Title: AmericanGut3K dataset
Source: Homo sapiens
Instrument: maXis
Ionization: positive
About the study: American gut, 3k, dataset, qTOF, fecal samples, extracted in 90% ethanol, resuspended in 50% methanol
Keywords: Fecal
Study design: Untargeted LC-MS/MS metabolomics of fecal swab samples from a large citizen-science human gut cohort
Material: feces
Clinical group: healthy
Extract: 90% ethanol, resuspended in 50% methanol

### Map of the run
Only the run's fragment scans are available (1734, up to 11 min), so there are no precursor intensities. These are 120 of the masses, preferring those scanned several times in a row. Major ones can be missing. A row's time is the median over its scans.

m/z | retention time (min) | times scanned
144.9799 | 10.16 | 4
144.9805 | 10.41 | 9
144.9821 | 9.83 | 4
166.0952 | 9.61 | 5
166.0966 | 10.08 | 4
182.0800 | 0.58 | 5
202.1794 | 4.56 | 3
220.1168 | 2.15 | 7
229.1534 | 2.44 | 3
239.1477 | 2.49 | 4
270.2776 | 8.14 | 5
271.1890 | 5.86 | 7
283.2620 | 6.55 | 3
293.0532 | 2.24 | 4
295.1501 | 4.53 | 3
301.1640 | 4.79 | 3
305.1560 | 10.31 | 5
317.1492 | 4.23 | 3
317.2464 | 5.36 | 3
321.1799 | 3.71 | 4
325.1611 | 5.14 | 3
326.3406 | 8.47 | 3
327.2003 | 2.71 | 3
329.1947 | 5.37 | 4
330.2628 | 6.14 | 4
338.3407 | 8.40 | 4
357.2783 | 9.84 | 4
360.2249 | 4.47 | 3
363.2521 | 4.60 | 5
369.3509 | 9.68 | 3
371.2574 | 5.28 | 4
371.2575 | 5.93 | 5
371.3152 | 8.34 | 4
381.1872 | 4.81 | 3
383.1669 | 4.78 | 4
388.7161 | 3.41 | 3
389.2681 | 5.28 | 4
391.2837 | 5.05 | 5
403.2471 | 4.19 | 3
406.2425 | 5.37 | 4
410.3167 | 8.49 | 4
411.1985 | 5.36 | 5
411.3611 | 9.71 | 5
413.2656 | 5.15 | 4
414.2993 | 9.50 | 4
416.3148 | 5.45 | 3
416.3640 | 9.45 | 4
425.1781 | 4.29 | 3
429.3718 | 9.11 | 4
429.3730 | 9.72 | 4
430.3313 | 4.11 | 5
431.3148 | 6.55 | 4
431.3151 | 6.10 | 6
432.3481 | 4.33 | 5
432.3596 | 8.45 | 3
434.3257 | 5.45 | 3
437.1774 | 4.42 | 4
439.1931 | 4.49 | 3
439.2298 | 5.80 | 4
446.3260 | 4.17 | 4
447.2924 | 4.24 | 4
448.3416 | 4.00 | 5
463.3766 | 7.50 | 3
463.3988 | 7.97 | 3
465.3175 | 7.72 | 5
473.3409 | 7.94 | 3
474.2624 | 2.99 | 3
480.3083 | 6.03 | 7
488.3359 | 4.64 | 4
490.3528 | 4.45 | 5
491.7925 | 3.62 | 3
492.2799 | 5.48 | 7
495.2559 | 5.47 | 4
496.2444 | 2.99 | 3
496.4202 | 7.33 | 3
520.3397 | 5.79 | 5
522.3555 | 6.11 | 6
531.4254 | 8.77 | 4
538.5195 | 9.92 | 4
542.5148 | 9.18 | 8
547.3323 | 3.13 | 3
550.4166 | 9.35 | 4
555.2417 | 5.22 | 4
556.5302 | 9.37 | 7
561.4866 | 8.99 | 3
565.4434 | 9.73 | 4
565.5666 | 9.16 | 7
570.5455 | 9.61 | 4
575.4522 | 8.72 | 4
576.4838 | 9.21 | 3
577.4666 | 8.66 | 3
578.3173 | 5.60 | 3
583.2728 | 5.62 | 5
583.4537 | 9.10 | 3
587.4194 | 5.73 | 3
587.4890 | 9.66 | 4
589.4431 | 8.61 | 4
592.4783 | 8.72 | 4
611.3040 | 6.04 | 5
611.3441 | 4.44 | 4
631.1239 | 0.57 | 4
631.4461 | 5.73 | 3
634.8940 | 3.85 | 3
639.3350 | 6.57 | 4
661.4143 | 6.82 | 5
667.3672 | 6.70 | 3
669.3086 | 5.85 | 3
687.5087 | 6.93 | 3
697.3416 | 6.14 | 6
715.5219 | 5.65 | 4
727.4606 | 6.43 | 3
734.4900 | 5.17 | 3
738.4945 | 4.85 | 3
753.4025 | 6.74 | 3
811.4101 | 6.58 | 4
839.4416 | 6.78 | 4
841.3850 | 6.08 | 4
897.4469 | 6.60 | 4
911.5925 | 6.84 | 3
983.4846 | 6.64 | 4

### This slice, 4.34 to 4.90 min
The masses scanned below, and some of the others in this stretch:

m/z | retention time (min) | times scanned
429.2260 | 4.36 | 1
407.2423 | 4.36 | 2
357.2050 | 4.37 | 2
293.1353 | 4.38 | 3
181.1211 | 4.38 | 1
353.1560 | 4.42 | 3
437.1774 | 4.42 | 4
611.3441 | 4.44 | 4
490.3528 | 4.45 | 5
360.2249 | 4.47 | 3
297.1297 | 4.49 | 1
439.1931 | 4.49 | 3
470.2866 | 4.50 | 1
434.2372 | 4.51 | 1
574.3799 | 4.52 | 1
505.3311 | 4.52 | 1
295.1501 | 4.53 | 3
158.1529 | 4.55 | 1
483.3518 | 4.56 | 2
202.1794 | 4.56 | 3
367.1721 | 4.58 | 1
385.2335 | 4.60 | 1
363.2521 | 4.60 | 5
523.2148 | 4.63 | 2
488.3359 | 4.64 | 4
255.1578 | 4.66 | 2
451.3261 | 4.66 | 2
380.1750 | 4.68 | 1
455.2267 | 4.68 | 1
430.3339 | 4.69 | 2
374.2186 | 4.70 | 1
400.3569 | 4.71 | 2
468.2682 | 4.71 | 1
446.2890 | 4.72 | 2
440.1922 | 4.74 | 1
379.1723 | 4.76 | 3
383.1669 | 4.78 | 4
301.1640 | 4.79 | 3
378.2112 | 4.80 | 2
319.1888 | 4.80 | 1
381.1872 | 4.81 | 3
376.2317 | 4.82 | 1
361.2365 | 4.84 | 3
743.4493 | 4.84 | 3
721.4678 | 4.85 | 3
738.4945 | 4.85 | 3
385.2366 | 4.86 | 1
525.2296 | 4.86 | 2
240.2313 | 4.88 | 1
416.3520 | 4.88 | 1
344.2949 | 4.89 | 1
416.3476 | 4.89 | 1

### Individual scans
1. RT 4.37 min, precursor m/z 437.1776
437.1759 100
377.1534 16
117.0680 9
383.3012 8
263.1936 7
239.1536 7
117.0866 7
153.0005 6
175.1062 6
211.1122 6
Ion formula C20H30NaO9+; adduct and structure open. This scan alone may not settle the call.

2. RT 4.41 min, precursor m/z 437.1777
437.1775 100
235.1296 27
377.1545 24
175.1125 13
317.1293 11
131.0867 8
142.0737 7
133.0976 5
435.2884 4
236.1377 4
Tentative composition C20H30NaO9+.
Peak formulas, by exact mass: m/z 437.1775 C20H30NaO9+ (precursor); m/z 377.1545 C18H26NaO7+ (loss of C2H4O2); m/z 235.1296 C12H20NaO3+

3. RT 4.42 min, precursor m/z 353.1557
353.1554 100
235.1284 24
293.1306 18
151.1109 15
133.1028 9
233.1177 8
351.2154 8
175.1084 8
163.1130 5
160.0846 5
Low-mass fragments fit 151.1109 C10H15O+.

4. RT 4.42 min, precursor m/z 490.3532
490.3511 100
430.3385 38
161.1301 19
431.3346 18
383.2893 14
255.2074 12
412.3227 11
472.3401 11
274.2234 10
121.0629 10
Ion formula C29H48NO5+; adduct and structure open. This scan alone may not settle the call.

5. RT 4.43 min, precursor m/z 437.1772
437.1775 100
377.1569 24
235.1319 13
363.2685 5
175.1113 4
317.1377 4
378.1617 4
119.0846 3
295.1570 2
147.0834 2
C20H30NaO9+; most likely C20H30O9 as [M+Na]+. No structure assigned. Class: Carboxylic acids and derivatives.
Structure candidates for C20H30O9 [M+Na]+, most likely first: C=C(CCOC(C)=O)CC1CC(OC(C)=O)C(OC(C)=O)C(CCOC(C)=O)O1 (11%); CC(=O)OC(C)CC(CC(CC1CC2CC(CC(=O)O2)O1)OC(C)=O)OC(C)=O (in silico) (9%); CC(=O)OC(C)CC(CC(CC1CC(OC(C)=O)C=CO1)OC(C)=O)OC(C)=O (in silico) (5%); C=CC(CC(COC(C)=O)OC(C)=O)OC(C=C)CC(COC(C)=O)OC(C)=O (4%); other (71%)
Peak formulas, by exact mass: m/z 437.1775 C20H30NaO9+ (precursor); m/z 377.1569 C20H25O7+; m/z 317.1377 C18H21O5+; m/z 235.1319 C14H19O3+; m/z 175.1113 C12H15O+; m/z 119.0846 C9H11+

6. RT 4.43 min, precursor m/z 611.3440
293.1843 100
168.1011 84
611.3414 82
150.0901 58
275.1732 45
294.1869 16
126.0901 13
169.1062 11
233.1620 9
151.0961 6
C33H47N4O7+; most likely C33H46N4O7 as [M+H]+. No structure assigned. Class: Tetrapyrroles and derivatives. This scan alone may not settle the call.
Peak formulas, by exact mass: m/z 611.3414 C33H47N4O7+ (precursor); m/z 293.1843 C16H25N2O3+; m/z 275.1732 C16H23N2O2+; m/z 233.1620 C14H21N2O+; m/z 168.1011 C9H14NO2+; m/z 150.0901 C9H12NO+; m/z 126.0901 C7H12NO+

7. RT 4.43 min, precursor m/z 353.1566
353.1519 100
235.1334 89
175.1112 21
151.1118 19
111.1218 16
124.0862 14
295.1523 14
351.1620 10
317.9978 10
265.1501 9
Not annotated.

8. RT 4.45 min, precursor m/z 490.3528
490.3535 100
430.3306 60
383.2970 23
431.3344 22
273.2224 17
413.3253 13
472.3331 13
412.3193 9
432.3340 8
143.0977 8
Neutral losses: C2H4O2 to 430.3306.

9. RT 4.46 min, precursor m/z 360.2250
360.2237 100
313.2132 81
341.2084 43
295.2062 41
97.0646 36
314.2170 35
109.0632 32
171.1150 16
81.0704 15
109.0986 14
Low-mass fragments fit 171.1150 C13H15+, 97.0646 C6H9O+.

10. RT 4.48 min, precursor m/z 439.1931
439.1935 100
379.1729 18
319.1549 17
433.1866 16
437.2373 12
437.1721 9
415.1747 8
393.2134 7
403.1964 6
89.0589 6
Tentative composition C20H32NaO9+. This scan alone may not settle the call.

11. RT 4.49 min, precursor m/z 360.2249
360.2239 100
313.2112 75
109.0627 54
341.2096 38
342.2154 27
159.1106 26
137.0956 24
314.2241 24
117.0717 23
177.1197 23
Low-mass fragments fit 137.0956 C9H13O+.

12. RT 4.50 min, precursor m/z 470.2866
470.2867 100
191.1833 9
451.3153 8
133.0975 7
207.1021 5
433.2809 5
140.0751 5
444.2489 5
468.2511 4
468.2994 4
Tentative composition C26H41NNaO5+. This scan alone may not settle the call.

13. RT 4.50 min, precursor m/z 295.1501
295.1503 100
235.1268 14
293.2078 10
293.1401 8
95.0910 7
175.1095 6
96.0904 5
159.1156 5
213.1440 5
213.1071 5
Tentative composition C14H24NaO5+. This scan alone may not settle the call.

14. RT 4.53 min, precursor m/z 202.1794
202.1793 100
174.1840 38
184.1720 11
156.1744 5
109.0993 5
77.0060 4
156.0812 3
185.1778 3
C11H24NO2+; most likely C11H23NO2 as [M+H]+. No structure assigned. This scan alone may not settle the call.
Peak formulas, by exact mass: m/z 202.1793 C11H24NO2+ (precursor); m/z 174.1840 C10H24NO+ (loss of CO); m/z 156.1744 C10H22N+ (loss of CH2O2)

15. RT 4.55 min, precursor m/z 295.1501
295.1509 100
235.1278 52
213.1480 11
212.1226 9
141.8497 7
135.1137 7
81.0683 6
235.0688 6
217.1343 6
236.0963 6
Tentative composition C14H24NaO5+. This scan alone may not settle the call.
Structure candidates for C14H24O5 [M+Na]+, most likely first: CC(=O)OC1CC(C(C)(C)O)C(OC(C)=O)CC1C (10%); other (90%)
Peak formulas, by exact mass: m/z 295.1509 C14H24NaO5+ (precursor); m/z 235.1278 C12H20NaO3+ (loss of C2H4O2); m/z 213.1480 C12H21O3+ (loss of C2H3NaO2); m/z 81.0683 C6H9+

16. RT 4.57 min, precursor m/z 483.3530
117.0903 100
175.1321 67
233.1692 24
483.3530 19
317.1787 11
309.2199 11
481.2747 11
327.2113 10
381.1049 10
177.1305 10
[M+H]+ of C24H50O9, probably PPG (8), CC(O)COC(C)COC(C)COC(C)COC(C)COC(C)COC(C)COC(C)CO. Class: Organooxygen compounds.
Structure candidates for C24H50O9 [M+H]+, most likely first: PPG (8), CC(O)COC(C)COC(C)COC(C)COC(C)COC(C)COC(C)COC(C)CO (82%); CC(O)COC(C)COC(C)COC(C)COCC(C)OCC(C)OCC(C)OCC(C)O (4%); other (14%)
Peak formulas, by exact mass: m/z 483.3530 C24H51O9+ (precursor); m/z 175.1321 C9H19O3+; m/z 117.0903 C6H13O2+

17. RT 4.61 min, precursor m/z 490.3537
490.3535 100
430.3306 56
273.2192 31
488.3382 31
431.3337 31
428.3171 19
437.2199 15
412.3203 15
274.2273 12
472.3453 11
Neutral losses: C2H4O2 to 430.3306.

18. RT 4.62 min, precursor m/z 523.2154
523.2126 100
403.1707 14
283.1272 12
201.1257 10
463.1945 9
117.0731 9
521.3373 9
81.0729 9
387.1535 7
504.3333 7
Tentative composition C24H36NaO11+. This scan alone may not settle the call.

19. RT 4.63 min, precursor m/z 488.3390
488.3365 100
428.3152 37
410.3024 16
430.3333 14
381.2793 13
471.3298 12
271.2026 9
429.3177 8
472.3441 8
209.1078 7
Ion formula C29H46NO5+; adduct and structure open. This scan alone may not settle the call.

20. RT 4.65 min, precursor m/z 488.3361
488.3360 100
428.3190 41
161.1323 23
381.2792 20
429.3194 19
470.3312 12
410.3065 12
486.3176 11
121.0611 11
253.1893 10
Ion formula C29H46NO5+; adduct and structure open. This scan alone may not settle the call.

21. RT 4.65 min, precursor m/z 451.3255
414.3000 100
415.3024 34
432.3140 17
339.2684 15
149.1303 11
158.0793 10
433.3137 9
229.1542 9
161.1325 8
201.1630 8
Tentative composition C26H44NO5+. What was isolated is the M+1 isotope of that ion.

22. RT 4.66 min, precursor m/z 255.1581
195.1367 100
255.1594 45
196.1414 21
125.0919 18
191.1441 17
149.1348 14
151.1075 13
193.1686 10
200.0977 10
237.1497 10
Tentative composition C14H23O4+.
Peak formulas, by exact mass: m/z 255.1594 C14H23O4+ (precursor); m/z 195.1367 C12H19O2+ (loss of C2H4O2)

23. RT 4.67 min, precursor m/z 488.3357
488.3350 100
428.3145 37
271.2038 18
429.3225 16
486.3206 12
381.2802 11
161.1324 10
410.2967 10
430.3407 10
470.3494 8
Tentative composition C29H46NO5+.
Peak formulas, by exact mass: m/z 488.3350 C29H46NO5+ (precursor); m/z 430.3407 C28H46O3+•; m/z 429.3225 C27H43NO3+•; m/z 428.3145 C27H42NO3+ (loss of C2H4O2); m/z 271.2038 C19H27O+

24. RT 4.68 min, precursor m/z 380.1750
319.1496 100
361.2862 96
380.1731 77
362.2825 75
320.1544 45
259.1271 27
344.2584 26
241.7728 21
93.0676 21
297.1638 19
Tentative composition C18H28NaO7+. What was isolated is the M+1 isotope of that ion.

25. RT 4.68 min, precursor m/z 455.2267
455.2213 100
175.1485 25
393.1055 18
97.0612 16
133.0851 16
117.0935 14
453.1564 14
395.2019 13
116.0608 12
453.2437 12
Neutral losses: C2H4O2 to 395.2019. Low-mass fragments fit 133.0851 C6H13O3+.

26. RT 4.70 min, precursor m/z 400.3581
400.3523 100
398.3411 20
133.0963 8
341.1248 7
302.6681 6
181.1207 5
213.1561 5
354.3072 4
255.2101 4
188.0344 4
Ion formula C27H46NO+; adduct and structure open. This scan alone may not settle the call.

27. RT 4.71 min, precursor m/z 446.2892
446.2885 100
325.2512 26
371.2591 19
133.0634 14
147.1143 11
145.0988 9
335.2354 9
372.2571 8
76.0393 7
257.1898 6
Ion formula C26H40NO5+; adduct and structure open.

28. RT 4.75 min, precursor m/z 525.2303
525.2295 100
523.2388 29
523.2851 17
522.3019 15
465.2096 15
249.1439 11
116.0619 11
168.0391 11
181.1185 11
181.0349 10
Tentative composition C24H38NaO11+. This scan alone may not settle the call.

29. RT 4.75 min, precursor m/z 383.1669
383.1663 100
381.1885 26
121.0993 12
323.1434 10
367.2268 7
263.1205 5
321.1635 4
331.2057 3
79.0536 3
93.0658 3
Tentative composition C17H28NaO8+.

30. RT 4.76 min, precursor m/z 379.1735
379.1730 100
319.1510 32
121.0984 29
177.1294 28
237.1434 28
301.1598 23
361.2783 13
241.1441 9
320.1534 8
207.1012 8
Neutral losses: C2H4O2 to 319.1510.

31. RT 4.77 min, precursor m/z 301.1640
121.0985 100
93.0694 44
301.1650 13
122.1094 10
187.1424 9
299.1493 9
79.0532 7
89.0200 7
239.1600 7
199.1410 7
Tentative composition C15H25O6+. Some main peaks are unassigned, so the spectrum may be mixed.

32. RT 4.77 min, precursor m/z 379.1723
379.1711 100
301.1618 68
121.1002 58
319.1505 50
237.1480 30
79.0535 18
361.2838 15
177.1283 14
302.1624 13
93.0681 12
Tentative composition C20H27O7+. This scan alone may not settle the call.
Peak formulas, by exact mass: m/z 379.1711 C20H27O7+ (precursor); m/z 319.1505 C18H23O5+ (loss of C2H4O2); m/z 237.1480 C14H21O3+; m/z 121.1002 C9H13+; m/z 79.0535 C6H7+

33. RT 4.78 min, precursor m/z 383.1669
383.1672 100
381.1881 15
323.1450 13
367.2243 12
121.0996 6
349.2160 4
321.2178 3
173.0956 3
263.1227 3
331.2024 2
Tentative composition C17H28NaO8+.

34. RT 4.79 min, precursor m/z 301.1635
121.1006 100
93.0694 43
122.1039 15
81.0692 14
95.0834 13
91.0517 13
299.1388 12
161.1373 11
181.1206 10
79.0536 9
Tentative composition C15H25O6+.
Peak formulas, by exact mass: m/z 181.1206 C11H17O2+; m/z 121.1006 C9H13+; m/z 93.0694 C7H9+; m/z 81.0692 C6H9+; m/z 79.0536 C6H7+

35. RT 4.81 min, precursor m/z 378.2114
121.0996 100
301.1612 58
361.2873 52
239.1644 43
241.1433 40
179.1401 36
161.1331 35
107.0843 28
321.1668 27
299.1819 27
Ion formula C17H32NO8+; adduct and structure open. This scan alone may not settle the call.

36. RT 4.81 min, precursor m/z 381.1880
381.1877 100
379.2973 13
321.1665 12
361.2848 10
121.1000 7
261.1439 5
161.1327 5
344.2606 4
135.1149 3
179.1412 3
C18H30NaO7+; most likely C18H30O7 as [M+Na]+. No structure assigned.

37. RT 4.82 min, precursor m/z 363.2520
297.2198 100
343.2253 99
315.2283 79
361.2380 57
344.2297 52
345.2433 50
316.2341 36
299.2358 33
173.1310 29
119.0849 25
Ion formula C22H35O4+; adduct and structure open. This scan alone may not settle the call.
Peak formulas, by exact mass: m/z 315.2283 C21H31O2+ (loss of CH4O2); m/z 299.2358 C21H31O+ (loss of CH2O2 + H2O); m/z 297.2198 C21H29O+; m/z 173.1310 C13H17+; m/z 119.0849 C9H11+

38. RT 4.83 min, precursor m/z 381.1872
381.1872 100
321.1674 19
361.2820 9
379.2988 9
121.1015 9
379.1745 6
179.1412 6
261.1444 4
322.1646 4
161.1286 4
Tentative composition C18H30NaO7+.

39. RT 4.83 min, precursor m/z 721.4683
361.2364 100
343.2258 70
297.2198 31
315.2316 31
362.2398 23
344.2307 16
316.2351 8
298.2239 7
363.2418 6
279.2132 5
Tentative composition C44H65O8+.
Peak formulas, by exact mass: m/z 361.2364 C22H33O4+; m/z 343.2258 C22H31O3+; m/z 297.2198 C21H29O+; m/z 279.2132 C14H31O5+

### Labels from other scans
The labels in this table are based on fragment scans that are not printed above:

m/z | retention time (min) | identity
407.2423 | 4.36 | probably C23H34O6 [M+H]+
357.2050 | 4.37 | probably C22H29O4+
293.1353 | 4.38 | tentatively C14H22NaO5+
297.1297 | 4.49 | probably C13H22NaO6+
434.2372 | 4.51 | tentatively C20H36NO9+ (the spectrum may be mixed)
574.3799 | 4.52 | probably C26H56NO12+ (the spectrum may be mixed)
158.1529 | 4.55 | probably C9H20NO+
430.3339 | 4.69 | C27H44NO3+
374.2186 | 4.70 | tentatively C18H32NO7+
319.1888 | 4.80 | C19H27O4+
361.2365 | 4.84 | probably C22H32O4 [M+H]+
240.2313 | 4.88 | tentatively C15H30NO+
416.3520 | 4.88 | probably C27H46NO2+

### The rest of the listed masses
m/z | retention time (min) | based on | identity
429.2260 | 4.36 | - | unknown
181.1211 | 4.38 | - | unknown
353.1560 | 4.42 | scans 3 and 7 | unknown
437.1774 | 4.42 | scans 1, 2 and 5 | probably C20H30O9 [M+Na]+
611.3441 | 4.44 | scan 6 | probably C33H46N4O7 [M+H]+
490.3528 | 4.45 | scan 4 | probably C29H48NO5+
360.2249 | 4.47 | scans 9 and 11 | unknown
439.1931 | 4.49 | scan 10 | tentatively C20H32NaO9+
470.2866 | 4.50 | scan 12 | tentatively C26H41NNaO5+
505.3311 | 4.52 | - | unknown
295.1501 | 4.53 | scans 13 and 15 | tentatively C14H24NaO5+
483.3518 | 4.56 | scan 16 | likely PPG (8), C24H50O9 [M+H]+, usually a lab contaminant
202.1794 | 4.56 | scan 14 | probably C11H23NO2 [M+H]+
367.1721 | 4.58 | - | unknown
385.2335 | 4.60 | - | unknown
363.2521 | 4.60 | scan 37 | probably C22H35O4+
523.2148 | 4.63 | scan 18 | tentatively C24H36NaO11+
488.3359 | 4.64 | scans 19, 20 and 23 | probably C29H46NO5+
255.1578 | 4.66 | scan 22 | tentatively C14H23O4+
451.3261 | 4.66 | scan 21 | perhaps an isotope peak of C26H44NO5+
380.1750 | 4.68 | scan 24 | perhaps an isotope peak of C18H28NaO7+
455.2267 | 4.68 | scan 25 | unknown
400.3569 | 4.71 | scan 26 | probably C27H46NO+
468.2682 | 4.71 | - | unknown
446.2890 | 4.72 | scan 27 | probably C26H40NO5+
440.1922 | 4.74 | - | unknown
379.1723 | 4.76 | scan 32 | tentatively C20H27O7+
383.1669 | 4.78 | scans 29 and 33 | tentatively C17H28NaO8+
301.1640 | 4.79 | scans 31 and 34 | tentatively C15H25O6+ (the spectrum may be mixed)
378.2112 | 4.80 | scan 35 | probably C17H32NO8+
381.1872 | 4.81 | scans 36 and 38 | probably C18H30O7 [M+Na]+
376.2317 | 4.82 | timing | probably [M+NH4]+ of the molecule that gives 381.1872 (C18H30O7)
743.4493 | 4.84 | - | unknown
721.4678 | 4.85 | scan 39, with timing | probably [2M+H]+ of the molecule that gives 361.2365 (C22H32O4)
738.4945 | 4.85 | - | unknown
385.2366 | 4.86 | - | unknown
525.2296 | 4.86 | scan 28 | tentatively C24H38NaO11+
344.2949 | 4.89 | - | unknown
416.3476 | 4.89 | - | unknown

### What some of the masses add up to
- At 4.81 min, 2 masses probably come from one molecule, C18H30O7: 381.1872 [M+Na]+ and 376.2317 [M+NH4]+.
- At 4.84 min, 2 masses probably come from one molecule, C22H32O4: 361.2365 [M+H]+ and 721.4678 [2M+H]+.